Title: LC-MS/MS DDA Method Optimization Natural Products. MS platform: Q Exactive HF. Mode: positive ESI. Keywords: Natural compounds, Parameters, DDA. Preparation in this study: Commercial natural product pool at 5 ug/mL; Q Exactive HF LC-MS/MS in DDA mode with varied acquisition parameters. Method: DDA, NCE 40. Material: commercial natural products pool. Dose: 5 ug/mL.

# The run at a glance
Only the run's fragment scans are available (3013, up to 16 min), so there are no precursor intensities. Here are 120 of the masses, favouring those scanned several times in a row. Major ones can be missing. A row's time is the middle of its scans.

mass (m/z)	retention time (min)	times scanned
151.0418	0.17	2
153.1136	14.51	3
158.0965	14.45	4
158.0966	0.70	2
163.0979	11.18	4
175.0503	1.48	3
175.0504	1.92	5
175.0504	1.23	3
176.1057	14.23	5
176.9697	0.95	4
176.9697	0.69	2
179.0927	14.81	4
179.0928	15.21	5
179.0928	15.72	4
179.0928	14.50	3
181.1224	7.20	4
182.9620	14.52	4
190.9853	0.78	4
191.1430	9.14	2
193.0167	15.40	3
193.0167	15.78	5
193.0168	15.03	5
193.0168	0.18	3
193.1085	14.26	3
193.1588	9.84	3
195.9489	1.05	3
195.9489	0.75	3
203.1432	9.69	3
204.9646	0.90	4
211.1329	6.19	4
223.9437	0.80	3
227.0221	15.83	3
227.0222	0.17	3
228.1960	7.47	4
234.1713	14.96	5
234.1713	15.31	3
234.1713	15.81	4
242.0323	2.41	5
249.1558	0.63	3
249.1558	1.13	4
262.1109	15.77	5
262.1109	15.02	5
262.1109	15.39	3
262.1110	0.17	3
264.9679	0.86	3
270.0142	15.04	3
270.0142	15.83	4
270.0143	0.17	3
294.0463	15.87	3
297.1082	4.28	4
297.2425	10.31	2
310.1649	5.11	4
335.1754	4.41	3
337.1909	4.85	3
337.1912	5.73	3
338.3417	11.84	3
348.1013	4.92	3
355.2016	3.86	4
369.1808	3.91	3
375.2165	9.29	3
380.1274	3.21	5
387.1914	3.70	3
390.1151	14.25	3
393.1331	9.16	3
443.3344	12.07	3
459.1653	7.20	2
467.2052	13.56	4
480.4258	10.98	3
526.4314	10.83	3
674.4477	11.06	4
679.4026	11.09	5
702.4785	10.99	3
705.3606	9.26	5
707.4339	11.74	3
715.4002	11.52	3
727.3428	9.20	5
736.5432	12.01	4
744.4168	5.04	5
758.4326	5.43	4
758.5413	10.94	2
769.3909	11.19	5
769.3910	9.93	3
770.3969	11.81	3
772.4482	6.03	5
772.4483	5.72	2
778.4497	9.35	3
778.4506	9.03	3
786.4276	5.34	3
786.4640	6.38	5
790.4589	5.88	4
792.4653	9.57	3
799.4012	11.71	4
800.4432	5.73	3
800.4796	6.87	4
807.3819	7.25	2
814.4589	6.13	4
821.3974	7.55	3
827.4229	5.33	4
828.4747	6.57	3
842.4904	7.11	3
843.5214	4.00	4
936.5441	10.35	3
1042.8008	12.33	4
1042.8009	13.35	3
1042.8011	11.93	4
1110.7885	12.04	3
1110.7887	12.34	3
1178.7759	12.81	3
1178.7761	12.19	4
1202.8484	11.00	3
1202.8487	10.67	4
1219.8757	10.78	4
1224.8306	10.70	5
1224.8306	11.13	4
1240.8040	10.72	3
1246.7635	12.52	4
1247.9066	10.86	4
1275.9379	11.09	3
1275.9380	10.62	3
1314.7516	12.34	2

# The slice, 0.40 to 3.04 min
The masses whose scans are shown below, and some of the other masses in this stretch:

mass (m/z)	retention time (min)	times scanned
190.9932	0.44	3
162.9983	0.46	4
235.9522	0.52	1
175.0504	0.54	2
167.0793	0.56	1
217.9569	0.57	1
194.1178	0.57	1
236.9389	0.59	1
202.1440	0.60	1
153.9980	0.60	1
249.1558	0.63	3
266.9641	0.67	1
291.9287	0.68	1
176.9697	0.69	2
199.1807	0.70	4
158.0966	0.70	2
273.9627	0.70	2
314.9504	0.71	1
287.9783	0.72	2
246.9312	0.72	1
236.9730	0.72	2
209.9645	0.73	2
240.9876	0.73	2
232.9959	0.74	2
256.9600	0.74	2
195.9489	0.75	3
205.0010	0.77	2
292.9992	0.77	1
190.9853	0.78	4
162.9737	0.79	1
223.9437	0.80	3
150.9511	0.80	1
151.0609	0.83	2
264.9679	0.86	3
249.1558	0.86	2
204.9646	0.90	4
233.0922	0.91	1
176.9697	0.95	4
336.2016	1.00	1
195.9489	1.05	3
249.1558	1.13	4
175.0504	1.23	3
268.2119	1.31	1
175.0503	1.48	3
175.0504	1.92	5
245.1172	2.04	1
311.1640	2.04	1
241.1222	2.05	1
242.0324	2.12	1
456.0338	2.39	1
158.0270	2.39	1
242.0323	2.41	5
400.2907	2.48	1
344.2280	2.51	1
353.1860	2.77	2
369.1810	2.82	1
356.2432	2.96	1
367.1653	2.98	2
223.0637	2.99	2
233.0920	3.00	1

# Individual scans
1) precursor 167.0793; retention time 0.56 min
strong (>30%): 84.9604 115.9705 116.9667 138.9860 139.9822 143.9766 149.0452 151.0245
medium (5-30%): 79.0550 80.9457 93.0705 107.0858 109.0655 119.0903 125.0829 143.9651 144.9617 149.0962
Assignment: No confident match or formula.

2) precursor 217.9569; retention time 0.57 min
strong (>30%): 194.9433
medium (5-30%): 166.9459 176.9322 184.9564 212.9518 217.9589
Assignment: Reads as inorganic or metal-containing ion. Estimated probability 0.80.

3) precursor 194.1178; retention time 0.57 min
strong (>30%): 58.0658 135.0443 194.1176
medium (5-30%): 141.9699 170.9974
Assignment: [M]+ of C11H16NO2; best candidate, uncertain: (4-carboxyphenyl)methyl-trimethylazanium, C[N+](C)(C)Cc1ccc(C(=O)O)cc1. Estimated probability 0.57.
Annotated peaks:
  m/z 58.0658 C3H8N+
  m/z 135.0443 C8H7O2+
  m/z 194.1176 precursor
Ranked candidates for C11H16NO2 [M]+:
  (4-carboxyphenyl)methyl-trimethylazanium, C[N+](C)(C)Cc1ccc(C(=O)O)cc1 0.57
  (3-carboxyphenyl)methyl-trimethylazanium, C[N+](C)(C)Cc1cccc(C(=O)O)c1 0.06
  not listed 0.37

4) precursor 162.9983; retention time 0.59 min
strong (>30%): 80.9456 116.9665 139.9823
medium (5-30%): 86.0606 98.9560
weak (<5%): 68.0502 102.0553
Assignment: Reads as inorganic or metal-containing ion. Estimated probability 0.80.

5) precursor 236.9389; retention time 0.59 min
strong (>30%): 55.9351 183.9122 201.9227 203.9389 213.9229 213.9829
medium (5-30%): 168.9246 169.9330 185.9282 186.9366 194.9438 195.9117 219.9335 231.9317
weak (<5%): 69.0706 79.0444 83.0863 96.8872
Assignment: Reads as inorganic or metal-containing ion. Estimated probability 0.80.

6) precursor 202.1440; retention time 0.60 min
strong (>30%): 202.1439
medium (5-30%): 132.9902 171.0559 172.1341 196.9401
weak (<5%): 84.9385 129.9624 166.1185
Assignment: Composition C10H20NO3+; not identified further. Possibly formed in the source.

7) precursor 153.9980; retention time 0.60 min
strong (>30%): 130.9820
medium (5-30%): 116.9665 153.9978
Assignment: Reads as inorganic or metal-containing ion. Estimated probability 0.80.

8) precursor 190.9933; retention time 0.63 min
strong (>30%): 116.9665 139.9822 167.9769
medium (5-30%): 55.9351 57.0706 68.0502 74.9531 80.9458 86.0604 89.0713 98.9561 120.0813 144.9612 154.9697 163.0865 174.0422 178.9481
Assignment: Reads as inorganic or metal-containing ion. Estimated probability 0.80.

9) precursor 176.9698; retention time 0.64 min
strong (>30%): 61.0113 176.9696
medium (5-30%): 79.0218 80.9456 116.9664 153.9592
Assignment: Reads as inorganic or metal-containing ion. Estimated probability 0.80.

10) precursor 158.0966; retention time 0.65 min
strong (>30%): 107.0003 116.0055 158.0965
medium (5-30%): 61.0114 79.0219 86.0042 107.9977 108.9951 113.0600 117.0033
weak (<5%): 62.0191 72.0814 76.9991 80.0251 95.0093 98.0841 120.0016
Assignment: Best ion formula, uncertain: C11H12N+. Possibly formed in the source. Much of the strong signal is not assigned to this ion.

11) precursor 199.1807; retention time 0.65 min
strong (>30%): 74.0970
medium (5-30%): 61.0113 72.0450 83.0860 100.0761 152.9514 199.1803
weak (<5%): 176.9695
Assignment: Ion C11H23N2O+, likely [M+H]+ of C11H22N2O; structure open. Estimated probability 0.91. Class: Organic carbonic acids and derivatives. This scan alone may not settle the call.
Annotated peaks:
  m/z 72.0450 C3H6NO+
  m/z 74.0970 C4H12N+
  m/z 83.0860 C6H11+
  m/z 100.0761 C5H10NO+
  m/z 199.1803 precursor
Ranked candidates for C11H22N2O [M+H]+:
  3-cyclohexyl-1,1-diethylurea, CCN(CC)C(=O)NC1CCCCC1 0.41
  not listed 0.59

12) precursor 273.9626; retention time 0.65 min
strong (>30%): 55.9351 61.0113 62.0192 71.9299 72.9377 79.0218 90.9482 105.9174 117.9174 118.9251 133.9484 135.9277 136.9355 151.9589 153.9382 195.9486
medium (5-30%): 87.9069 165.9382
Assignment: Reads as inorganic or metal-containing ion. Estimated probability 0.80.

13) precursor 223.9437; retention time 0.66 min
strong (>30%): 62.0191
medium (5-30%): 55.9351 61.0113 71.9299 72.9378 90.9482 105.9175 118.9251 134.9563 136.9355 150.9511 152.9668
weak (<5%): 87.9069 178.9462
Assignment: Reads as inorganic or metal-containing ion. Estimated probability 0.80.

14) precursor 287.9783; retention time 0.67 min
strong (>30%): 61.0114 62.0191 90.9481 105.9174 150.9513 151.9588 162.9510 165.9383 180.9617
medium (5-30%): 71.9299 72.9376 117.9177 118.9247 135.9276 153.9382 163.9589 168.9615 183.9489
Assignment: Reads as inorganic or metal-containing ion. Estimated probability 0.80.

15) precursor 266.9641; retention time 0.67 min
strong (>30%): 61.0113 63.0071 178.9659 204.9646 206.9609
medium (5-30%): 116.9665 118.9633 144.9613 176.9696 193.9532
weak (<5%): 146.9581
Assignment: Reads as inorganic or metal-containing ion. Estimated probability 0.80.

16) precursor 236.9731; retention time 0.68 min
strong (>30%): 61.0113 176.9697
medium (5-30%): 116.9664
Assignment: Reads as inorganic or metal-containing ion. Estimated probability 0.80.

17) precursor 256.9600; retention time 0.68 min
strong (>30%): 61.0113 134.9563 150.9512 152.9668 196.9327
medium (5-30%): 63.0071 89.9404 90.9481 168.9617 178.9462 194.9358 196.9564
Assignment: Reads as inorganic or metal-containing ion. Estimated probability 0.80.

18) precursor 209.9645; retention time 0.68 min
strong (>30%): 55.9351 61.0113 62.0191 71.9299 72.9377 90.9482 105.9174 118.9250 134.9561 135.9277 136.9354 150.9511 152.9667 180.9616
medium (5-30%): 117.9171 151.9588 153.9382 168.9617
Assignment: Reads as inorganic or metal-containing ion. Estimated probability 0.80.

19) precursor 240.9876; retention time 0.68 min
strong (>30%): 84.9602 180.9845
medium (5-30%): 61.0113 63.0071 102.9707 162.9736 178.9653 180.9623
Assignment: Reads as inorganic or metal-containing ion. This scan alone may not settle the call. Estimated probability 0.78.

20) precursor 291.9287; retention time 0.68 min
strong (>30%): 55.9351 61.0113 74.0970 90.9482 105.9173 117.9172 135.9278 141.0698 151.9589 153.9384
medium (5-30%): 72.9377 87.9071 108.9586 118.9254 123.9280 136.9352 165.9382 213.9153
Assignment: Reads as inorganic or metal-containing ion. Estimated probability 0.80.

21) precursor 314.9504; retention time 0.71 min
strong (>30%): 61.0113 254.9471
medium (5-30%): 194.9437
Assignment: Reads as inorganic or metal-containing ion. Estimated probability 0.80.

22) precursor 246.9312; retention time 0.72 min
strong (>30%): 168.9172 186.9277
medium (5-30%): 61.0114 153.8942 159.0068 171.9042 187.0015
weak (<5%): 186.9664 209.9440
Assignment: Reads as inorganic or metal-containing ion. Estimated probability 0.80.

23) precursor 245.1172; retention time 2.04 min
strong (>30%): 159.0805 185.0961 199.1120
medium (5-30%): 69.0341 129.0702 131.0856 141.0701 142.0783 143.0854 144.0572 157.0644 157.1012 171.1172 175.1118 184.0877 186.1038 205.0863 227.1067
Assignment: Composition C15H17O3+; not identified further. Estimated probability 1.00.
Annotated peaks:
  m/z 69.0341 C4H5O+
  m/z 129.0702 C10H9+
  m/z 131.0856 C10H11+
  m/z 141.0701 C11H9+
  m/z 143.0854 C11H11+
  m/z 144.0572 C10H8O+•
  m/z 157.0644 C11H9O+
  m/z 157.1012 C12H13+
  m/z 159.0805 C11H11O+
  m/z 171.1172 C13H15+
  m/z 175.1118 C12H15O+
  m/z 185.0961 C13H13O+
  m/z 199.1120 C14H15O+
  m/z 205.0863 C12H13O3+
  m/z 227.1067 C15H15O2+

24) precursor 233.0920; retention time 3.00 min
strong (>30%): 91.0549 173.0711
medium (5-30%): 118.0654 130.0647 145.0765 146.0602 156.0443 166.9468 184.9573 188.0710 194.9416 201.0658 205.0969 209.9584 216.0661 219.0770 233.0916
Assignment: Ion C12H13N2O3+, likely [M+H]+ of C12H12N2O3; structure open. Estimated probability 0.70. Class: Carboxylic acids and derivatives.
Annotated peaks:
  m/z 91.0549 C7H7+
  m/z 118.0654 C8H8N+
  m/z 130.0647 C9H8N+
  m/z 145.0765 C9H9N2+
  m/z 146.0602 C9H8NO+
  m/z 156.0443 C10H6NO+
  m/z 173.0711 C10H9N2O+
  m/z 188.0710 C11H10NO2+
  m/z 201.0658 C11H9N2O2+
  m/z 205.0969 C11H13N2O2+
  m/z 216.0661 C12H10NO3+
  m/z 219.0770 C11H11N2O3+
  m/z 233.0916 precursor

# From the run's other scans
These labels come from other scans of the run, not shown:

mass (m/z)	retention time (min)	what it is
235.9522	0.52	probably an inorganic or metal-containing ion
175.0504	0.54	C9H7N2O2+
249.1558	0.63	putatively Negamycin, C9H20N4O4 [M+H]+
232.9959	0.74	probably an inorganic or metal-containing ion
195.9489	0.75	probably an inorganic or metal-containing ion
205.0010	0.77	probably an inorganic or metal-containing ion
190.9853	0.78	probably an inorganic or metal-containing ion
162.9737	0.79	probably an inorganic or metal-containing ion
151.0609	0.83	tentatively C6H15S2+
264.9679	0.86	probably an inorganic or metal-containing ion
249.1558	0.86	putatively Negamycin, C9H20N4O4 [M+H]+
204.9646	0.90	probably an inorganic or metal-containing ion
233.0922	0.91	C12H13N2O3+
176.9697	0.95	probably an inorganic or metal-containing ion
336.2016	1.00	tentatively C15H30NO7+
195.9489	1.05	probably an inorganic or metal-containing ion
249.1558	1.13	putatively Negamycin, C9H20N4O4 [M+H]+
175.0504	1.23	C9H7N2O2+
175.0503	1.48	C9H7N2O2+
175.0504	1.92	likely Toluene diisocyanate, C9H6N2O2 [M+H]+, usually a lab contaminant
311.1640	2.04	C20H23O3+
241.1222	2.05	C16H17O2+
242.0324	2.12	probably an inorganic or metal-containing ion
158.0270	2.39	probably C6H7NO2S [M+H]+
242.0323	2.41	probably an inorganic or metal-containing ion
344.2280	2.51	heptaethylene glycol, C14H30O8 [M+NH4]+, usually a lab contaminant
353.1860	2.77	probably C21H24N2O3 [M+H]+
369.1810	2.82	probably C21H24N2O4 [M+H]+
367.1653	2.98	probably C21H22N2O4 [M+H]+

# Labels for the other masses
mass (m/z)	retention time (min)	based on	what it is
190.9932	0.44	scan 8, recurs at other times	probably an inorganic or metal-containing ion (perhaps background, or a peak's tail)
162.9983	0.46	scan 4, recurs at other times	probably an inorganic or metal-containing ion (perhaps background, or a peak's tail)
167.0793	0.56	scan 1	not assigned
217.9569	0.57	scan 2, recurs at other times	probably an inorganic or metal-containing ion (perhaps background, or a peak's tail)
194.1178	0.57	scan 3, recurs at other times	tentatively (4-carboxyphenyl)methyl-trimethylazanium, C11H16NO2 [M]+, usually a lab contaminant (perhaps background, or a peak's tail)
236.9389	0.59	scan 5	probably an inorganic or metal-containing ion
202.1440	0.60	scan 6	probably C10H20NO3+
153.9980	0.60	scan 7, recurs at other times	probably an inorganic or metal-containing ion (perhaps background, or a peak's tail)
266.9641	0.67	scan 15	probably an inorganic or metal-containing ion
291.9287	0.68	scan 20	probably an inorganic or metal-containing ion
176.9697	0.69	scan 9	probably an inorganic or metal-containing ion
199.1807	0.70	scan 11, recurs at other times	probably C11H22N2O [M+H]+ (perhaps background, or a peak's tail)
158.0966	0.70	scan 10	tentatively C11H12N+ (the spectrum may be mixed)
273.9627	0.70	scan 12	probably an inorganic or metal-containing ion
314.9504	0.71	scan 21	probably an inorganic or metal-containing ion
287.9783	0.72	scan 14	probably an inorganic or metal-containing ion
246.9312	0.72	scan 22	probably an inorganic or metal-containing ion
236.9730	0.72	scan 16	probably an inorganic or metal-containing ion
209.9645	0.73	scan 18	probably an inorganic or metal-containing ion
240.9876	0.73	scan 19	probably an inorganic or metal-containing ion
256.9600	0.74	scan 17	probably an inorganic or metal-containing ion
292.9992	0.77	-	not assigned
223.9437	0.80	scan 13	probably an inorganic or metal-containing ion
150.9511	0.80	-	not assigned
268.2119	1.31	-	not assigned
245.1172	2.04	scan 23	C15H17O3+
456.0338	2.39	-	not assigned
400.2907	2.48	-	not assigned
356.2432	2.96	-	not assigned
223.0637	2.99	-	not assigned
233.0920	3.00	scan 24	probably C12H12N2O3 [M+H]+